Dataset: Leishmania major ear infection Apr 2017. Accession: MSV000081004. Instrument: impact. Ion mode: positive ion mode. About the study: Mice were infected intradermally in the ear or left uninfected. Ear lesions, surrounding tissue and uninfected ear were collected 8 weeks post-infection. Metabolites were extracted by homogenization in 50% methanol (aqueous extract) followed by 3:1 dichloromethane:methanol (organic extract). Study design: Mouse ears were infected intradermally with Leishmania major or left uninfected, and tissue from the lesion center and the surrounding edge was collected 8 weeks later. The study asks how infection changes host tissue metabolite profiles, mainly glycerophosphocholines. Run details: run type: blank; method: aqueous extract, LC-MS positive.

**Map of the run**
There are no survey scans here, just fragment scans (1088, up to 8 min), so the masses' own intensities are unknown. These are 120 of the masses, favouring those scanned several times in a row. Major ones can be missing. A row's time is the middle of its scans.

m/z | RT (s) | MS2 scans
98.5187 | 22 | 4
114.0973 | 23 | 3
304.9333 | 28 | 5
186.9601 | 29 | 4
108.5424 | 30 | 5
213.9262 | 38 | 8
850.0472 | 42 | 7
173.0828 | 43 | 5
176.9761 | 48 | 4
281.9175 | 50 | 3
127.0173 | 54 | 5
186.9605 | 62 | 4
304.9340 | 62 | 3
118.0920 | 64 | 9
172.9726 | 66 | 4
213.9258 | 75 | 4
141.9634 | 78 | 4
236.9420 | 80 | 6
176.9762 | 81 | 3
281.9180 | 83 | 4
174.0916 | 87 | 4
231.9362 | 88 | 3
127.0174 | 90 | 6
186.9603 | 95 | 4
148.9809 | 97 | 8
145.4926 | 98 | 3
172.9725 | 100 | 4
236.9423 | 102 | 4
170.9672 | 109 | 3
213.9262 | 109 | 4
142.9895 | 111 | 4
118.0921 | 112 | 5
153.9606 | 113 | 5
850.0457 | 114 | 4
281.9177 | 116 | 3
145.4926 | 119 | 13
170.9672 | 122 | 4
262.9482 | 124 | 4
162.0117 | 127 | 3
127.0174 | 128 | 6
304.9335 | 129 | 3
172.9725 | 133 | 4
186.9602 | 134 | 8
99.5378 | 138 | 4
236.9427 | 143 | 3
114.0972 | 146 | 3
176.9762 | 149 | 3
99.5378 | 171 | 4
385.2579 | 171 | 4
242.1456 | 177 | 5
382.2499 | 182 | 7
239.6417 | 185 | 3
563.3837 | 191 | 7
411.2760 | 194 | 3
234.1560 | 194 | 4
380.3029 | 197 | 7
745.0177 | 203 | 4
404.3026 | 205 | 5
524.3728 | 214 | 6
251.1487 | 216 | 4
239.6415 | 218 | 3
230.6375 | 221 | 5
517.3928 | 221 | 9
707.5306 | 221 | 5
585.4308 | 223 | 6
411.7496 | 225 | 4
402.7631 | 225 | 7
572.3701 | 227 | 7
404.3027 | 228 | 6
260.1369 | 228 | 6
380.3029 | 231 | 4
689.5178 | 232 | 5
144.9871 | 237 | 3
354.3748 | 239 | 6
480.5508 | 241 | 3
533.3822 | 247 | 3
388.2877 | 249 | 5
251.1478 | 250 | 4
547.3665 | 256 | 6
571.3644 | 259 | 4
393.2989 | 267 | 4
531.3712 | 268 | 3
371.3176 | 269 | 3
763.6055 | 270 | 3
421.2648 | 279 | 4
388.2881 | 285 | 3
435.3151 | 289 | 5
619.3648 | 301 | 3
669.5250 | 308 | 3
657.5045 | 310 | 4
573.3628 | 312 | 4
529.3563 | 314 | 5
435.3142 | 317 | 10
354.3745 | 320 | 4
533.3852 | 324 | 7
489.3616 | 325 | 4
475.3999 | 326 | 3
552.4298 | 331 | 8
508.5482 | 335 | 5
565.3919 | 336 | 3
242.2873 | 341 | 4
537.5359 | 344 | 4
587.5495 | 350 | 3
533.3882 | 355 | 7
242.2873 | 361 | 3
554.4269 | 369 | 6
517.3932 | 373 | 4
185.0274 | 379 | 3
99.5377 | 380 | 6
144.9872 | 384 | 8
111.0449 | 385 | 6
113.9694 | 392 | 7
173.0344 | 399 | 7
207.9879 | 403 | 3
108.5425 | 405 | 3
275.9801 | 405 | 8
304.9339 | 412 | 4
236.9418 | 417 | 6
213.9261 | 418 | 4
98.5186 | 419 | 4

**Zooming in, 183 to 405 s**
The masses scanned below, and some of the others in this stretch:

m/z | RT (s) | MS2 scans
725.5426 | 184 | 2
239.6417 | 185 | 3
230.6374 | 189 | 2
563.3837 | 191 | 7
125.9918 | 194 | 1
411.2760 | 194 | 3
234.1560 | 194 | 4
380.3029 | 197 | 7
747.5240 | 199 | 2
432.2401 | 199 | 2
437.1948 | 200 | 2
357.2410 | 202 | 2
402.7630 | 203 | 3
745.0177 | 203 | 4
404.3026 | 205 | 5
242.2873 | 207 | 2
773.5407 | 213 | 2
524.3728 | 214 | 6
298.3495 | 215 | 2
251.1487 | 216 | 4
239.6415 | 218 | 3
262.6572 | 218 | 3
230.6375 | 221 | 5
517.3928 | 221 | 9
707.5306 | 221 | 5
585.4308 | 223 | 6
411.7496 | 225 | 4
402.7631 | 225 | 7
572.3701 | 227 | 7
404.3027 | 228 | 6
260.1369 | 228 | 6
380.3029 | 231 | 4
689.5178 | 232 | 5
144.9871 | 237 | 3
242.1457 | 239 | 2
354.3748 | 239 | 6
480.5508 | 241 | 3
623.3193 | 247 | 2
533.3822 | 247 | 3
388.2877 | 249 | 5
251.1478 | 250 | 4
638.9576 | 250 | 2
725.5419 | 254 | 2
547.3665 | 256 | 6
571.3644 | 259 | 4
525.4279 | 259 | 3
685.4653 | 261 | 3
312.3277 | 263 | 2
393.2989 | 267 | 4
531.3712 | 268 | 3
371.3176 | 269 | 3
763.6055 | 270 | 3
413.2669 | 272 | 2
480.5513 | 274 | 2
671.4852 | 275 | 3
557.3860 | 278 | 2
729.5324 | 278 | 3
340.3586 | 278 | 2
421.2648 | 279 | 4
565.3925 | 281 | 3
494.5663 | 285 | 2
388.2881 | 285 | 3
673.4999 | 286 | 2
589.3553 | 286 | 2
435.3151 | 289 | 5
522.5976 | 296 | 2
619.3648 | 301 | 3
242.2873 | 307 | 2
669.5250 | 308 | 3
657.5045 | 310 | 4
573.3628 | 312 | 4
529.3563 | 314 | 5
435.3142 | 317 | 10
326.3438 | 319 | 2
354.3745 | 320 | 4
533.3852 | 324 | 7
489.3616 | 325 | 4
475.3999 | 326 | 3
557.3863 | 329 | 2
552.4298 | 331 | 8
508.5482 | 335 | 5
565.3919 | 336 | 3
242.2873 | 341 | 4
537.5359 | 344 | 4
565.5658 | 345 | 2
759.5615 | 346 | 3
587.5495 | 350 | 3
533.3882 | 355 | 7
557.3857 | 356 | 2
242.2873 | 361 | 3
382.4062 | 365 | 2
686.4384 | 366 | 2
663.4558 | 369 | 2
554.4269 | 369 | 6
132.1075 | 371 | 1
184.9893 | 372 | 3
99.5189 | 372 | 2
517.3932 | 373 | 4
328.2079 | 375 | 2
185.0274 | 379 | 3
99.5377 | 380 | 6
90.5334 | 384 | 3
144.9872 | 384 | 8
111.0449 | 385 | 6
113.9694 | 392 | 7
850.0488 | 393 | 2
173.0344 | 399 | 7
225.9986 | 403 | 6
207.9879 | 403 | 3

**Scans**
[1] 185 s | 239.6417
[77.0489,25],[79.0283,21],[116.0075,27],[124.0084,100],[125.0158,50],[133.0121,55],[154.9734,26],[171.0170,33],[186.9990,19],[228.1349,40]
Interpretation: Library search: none. Formula: undetermined.

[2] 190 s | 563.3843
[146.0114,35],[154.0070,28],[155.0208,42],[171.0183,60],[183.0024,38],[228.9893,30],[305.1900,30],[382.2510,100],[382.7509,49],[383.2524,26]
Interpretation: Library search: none. Formula: undetermined.

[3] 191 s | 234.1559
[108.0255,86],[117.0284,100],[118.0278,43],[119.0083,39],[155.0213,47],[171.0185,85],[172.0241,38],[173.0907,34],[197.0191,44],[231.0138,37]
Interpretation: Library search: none. Formula: undetermined.

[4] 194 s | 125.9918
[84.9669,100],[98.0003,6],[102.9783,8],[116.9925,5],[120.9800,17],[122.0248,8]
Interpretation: Reads as inorganic or metal-containing ion. (p = 0.80)

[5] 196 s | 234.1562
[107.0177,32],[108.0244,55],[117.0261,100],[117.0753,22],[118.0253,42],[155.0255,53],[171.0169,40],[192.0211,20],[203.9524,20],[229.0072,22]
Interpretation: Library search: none. Formula: undetermined.

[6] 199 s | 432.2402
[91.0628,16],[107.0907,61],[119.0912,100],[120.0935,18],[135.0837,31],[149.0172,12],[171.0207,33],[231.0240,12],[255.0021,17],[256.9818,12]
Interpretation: Tentative composition C24H34NO6+. Much of the strong signal is not assigned to this ion.

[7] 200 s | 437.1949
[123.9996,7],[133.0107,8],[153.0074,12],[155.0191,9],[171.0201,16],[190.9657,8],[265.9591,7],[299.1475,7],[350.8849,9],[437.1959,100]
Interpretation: Tentative composition C24H30NaO6+. This ion alone may not settle the call.

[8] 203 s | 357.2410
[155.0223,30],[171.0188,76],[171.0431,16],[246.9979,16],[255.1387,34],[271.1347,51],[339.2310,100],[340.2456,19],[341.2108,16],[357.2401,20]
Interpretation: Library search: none. Formula: undetermined. Mass differences fit H2O to 339.2310.

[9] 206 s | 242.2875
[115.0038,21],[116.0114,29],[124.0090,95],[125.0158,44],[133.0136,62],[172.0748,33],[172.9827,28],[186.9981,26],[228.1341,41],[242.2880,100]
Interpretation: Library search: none. Formula: undetermined.

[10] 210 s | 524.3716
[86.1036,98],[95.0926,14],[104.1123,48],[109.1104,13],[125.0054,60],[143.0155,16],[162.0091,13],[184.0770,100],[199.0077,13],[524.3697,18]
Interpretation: Ion formula C26H55NO7P+; adduct and structure open. Much of the strong signal is not assigned to this ion.

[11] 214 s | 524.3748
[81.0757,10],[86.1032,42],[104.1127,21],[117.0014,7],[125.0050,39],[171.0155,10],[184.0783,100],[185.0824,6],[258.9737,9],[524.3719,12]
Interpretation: Tentative composition C26H55NO7P+. Much of the strong signal is not assigned to this ion.

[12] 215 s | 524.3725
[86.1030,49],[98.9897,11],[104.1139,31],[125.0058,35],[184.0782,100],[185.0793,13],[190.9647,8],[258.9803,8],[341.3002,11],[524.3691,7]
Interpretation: Ion formula C26H55NO7P+; adduct and structure open. Much of the strong signal is not assigned to this ion.

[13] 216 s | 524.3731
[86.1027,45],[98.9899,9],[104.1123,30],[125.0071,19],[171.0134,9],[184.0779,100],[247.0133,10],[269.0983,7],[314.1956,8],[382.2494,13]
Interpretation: Tentative composition C26H55NO7P+. (p = 0.86). Class: Glycerophospholipids.
Assigned peaks: m/z 184.0779 C12H10NO+

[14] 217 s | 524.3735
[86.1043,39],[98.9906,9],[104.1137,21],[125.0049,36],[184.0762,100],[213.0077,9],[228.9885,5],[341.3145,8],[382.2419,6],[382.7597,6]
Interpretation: Tentative composition C26H55NO7P+. (p = 0.86). Class: Glycerophospholipids.
Assigned peaks: m/z 184.0762 C12H10NO+

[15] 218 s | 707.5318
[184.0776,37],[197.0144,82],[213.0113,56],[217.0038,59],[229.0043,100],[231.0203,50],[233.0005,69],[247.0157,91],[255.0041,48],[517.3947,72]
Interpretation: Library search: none. Formula candidates: C37H76N2O8P+, score 0.09.

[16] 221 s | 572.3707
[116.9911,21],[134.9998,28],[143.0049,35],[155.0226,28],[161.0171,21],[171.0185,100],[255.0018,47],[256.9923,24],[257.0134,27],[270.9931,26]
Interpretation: Ion formula C30H55NO7P+; adduct and structure open. This scan alone may not settle the call.

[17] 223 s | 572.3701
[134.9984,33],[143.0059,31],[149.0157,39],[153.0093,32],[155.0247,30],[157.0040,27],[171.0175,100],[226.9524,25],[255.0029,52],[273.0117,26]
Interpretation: Ion formula C30H55NO7P+; adduct and structure open. This scan alone may not settle the call.

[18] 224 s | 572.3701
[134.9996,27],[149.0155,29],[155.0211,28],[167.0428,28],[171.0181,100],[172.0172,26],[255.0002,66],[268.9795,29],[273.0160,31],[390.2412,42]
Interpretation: Ion formula C30H55NO7P+; adduct and structure open. This scan alone may not settle the call.

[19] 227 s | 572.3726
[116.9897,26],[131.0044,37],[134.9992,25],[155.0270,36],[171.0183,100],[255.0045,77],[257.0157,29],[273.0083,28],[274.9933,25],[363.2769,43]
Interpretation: Ion formula C30H55NO7P+; adduct and structure open. This scan alone may not settle the call.

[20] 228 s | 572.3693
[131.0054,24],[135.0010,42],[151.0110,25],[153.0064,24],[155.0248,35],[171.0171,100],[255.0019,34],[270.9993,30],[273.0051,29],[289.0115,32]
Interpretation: Ion formula C30H55NO7P+; adduct and structure open. This scan alone may not settle the call.

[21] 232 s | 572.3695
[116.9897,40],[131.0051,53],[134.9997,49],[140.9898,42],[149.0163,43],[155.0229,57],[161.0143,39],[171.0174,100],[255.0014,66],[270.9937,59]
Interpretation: Tentative composition C30H55NO7P+. This scan alone may not settle the call.

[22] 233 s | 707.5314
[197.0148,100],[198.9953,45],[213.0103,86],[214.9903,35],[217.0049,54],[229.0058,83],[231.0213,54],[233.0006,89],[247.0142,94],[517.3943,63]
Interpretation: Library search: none. Formula candidates: C37H76N2O8P+, score 0.09.

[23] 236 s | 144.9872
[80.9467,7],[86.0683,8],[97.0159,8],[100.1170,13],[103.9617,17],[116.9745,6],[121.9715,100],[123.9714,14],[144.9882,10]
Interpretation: Reads as inorganic or metal-containing ion. (p = 0.80)

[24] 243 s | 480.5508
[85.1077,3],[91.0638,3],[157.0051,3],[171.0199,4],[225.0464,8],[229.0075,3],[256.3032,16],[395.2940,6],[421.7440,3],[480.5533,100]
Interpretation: Tentative composition C33H70N+.

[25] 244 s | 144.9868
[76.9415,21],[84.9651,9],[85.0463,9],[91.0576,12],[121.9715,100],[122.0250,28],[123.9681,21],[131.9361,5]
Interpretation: Reads as inorganic or metal-containing ion. (p = 0.80)

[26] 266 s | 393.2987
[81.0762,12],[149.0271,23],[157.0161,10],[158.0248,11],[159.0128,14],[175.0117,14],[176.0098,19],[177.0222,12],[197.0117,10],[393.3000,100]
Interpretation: Tentative composition C22H42NaO4+. This spectrum alone may not be enough to confirm it.

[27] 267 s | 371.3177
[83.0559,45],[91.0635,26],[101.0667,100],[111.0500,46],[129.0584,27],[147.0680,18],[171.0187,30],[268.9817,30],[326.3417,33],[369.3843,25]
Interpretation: Tentative composition C22H43O4+. This spectrum alone may not be enough to confirm it. Much of the strong signal is not assigned to this ion.

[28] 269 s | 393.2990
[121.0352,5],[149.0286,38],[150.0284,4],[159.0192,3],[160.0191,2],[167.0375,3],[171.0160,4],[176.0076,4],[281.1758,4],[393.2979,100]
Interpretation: Tentative composition C22H42NaO4+. This spectrum alone may not be enough to confirm it.

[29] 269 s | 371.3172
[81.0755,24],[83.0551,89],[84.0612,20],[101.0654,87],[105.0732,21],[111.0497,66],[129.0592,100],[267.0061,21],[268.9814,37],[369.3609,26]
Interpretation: Tentative composition C22H43O4+. This spectrum alone may not be enough to confirm it. Much of the strong signal is not assigned to this ion.

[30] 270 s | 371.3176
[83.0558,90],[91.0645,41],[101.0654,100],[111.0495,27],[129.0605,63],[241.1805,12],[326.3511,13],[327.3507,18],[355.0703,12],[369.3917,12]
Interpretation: Tentative composition C22H43O4+. This spectrum alone may not be enough to confirm it. Much of the strong signal is not assigned to this ion.

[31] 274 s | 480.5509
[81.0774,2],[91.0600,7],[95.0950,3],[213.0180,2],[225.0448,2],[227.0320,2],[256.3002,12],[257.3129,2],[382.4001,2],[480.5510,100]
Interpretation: Tentative composition C33H70N+.

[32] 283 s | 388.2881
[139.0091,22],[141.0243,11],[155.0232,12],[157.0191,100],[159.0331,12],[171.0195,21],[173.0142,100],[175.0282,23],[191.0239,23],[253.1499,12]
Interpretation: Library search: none. Formula candidates: C21H42NO3S+, score 0.27.

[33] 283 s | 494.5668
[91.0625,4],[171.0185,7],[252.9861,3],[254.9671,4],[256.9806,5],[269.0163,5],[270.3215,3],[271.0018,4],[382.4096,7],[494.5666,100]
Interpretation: Tentative composition C34H72N+.

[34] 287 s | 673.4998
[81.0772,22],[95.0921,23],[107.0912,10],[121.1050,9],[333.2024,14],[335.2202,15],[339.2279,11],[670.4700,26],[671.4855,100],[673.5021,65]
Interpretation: Tentative composition C39H70NaO7+. This spectrum alone may not be enough to confirm it.

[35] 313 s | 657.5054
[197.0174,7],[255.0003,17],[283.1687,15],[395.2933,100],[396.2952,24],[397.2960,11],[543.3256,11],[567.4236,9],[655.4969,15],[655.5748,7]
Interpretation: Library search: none. Formula candidates: C36H69N2O8+, score 0.18.

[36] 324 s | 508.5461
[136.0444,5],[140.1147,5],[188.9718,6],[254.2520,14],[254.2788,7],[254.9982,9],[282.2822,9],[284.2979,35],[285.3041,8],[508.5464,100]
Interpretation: Tentative composition C34H70NO+. This scan alone may not settle the call.

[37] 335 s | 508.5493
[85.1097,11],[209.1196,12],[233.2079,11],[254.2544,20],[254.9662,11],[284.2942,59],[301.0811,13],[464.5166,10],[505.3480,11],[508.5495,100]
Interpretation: Tentative composition C34H70NO+. This scan alone may not settle the call.

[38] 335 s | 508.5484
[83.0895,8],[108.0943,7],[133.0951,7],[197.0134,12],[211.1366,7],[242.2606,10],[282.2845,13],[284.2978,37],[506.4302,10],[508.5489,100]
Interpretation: Tentative composition C34H70NO+. This scan alone may not settle the call.

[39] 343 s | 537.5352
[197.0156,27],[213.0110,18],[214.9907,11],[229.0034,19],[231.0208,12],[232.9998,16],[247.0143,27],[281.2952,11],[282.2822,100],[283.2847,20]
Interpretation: Tentative composition C34H69N2O2+.

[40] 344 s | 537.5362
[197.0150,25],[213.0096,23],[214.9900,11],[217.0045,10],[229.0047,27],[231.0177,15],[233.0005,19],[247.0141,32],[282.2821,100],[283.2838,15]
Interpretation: Tentative composition C34H69N2O2+. Much of the strong signal is not assigned to this ion.

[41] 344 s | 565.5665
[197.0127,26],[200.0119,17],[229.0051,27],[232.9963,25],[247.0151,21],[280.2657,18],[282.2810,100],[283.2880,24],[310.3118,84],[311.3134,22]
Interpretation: Tentatively N-[2-(hexadecanoylamino)ethyl]octadecanamide, CCCCCCCCCCCCCCCCCC(=O)NCCNC(=O)CCCCCCCCCCCCCCC or a related isomer (C36H72N2O2, [M+H]+). This scan alone may not settle the call. (p = 0.69).
Assigned peaks: m/z 280.2657 C18H34NO+ | m/z 282.2810 C18H36NO+ | m/z 310.3118 C20H40NO+

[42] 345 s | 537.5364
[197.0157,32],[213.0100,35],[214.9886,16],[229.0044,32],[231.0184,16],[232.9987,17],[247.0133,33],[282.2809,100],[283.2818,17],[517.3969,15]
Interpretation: Tentative composition C34H69N2O2+. Much of the strong signal is not assigned to this ion.

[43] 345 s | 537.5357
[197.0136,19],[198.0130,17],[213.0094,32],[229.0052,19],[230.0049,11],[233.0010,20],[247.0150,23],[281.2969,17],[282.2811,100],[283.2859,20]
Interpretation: Tentative composition C34H69N2O2+. Much of the strong signal is not assigned to this ion.

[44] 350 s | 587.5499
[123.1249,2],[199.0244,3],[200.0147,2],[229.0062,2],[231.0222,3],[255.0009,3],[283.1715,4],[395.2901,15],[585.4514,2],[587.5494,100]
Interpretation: Elutes with scan 41, and the two masses fit one molecule, C36H72N2O2, as [M+H]+ there and [M+Na]+ here. That would make the ion C36H72N2NaO2+.

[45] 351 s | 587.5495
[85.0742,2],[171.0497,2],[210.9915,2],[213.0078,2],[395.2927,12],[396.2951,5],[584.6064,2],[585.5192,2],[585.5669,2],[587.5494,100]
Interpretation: Appears at about the same time as scan 41, and together they fit one molecule, C36H72N2O2, as [M+H]+ there and [M+Na]+ here. So this ion is probably C36H72N2NaO2+.

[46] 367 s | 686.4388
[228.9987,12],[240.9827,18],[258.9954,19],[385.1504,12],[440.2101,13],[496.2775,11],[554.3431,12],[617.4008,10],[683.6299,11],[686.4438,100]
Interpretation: Tentative composition C36H65NO9P+. This scan alone may not settle the call.

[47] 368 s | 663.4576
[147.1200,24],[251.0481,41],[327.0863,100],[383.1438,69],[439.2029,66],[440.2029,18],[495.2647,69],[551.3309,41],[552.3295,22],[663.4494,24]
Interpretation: Tentative composition C42H64O4P+.

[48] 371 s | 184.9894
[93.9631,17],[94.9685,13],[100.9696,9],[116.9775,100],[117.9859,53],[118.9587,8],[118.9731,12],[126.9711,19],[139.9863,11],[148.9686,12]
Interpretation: Reads as inorganic or metal-containing ion. (p = 0.80)

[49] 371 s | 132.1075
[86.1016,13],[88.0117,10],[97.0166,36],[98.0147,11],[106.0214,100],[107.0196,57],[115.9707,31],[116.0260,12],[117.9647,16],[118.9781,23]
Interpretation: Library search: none. Formula: undetermined. Mass differences fit CH2O2 to 86.1016.

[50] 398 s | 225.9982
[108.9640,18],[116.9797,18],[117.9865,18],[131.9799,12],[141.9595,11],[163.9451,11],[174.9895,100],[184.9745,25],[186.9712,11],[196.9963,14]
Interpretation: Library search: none. Formula candidates: C9H8NO2S2+, score 0.18.

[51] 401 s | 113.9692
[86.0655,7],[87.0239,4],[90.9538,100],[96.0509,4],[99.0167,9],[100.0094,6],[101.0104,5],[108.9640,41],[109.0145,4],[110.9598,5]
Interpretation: Reads as inorganic or metal-containing ion. This scan alone may not settle the call. (p = 0.65)

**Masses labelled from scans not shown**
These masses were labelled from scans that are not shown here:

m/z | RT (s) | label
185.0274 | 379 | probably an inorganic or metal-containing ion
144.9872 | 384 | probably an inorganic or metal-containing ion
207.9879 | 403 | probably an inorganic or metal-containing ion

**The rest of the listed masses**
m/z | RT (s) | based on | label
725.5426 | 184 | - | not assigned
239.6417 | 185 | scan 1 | not assigned
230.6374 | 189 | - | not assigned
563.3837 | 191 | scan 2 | not assigned
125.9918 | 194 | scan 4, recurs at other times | probably an inorganic or metal-containing ion (perhaps background, or a peak's tail)
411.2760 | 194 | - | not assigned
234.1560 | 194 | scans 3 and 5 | not assigned
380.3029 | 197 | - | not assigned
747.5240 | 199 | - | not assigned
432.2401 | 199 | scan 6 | tentatively C24H34NO6+ (the spectrum may be mixed)
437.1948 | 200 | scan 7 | tentatively C24H30NaO6+
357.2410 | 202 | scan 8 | not assigned
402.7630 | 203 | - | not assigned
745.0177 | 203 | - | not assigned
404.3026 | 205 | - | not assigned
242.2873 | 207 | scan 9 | not assigned
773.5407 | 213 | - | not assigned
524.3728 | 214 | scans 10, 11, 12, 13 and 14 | probably C26H55NO7P+ (the spectrum may be mixed)
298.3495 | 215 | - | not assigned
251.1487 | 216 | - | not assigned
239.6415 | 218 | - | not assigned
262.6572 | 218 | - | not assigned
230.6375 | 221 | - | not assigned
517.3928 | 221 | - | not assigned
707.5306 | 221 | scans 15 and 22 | not assigned
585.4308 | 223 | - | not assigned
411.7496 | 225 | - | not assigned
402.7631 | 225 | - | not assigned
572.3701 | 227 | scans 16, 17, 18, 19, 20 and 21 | probably C30H55NO7P+
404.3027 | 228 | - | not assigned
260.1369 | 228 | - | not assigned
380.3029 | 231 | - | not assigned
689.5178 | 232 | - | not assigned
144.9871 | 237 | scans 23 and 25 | probably an inorganic or metal-containing ion
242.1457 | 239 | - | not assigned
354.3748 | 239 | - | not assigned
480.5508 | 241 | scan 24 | tentatively C33H70N+
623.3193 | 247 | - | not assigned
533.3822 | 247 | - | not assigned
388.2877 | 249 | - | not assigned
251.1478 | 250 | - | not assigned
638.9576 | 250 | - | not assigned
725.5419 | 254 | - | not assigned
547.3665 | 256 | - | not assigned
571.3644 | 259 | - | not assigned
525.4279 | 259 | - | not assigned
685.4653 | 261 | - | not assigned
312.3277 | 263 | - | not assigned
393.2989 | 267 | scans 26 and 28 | tentatively C22H42NaO4+
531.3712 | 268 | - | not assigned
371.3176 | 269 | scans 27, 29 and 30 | tentatively C22H43O4+ (the spectrum may be mixed)
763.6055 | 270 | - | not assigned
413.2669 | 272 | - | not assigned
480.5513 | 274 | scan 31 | tentatively C33H70N+
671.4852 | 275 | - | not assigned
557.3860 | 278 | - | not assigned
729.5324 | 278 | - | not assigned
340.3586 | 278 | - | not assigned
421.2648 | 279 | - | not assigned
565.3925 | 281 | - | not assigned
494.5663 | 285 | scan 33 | tentatively C34H72N+
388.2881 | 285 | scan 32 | not assigned
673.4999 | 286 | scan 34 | tentatively C39H70NaO7+
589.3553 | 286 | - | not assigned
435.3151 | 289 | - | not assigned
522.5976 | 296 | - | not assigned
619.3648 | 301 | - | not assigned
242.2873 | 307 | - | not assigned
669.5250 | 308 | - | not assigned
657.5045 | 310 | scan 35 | not assigned
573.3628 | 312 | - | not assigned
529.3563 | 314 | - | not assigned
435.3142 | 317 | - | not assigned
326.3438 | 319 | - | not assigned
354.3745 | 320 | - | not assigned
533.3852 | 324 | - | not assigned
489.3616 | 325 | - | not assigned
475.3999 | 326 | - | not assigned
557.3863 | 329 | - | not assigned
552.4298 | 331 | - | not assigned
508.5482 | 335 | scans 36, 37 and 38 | tentatively C34H70NO+
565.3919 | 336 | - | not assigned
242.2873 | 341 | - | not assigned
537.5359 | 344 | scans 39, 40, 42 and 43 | tentatively C34H69N2O2+
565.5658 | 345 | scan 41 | tentatively N-[2-(hexadecanoylamino)ethyl]octadecanamide or an isomer, C36H72N2O2 [M+H]+, usually a lab contaminant
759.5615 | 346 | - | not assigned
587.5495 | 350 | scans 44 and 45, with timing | probably [M+Na]+ of the molecule that gives 565.5658 (tentatively N-[2-(hexadecanoylamino)ethyl]octadecanamide or an isomer), usually a lab contaminant
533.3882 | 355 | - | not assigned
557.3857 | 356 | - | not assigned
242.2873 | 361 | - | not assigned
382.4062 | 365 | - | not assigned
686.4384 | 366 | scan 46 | tentatively C36H65NO9P+
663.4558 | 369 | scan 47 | tentatively C42H64O4P+
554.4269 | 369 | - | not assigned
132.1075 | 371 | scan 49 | not assigned
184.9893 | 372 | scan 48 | probably an inorganic or metal-containing ion
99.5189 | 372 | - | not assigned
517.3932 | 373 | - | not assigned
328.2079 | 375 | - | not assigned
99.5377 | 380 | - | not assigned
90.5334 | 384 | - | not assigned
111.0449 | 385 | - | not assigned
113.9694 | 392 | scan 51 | probably an inorganic or metal-containing ion
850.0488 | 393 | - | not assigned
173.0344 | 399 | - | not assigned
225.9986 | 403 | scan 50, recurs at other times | not assigned (perhaps background, or a peak's tail)

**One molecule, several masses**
- At 345 s, 2 masses probably come from one molecule, tentatively N-[2-(hexadecanoylamino)ethyl]octadecanamide or an isomer (C36H72N2O2), usually a lab contaminant: 565.5658 [M+H]+ and 587.5495 [M+Na]+.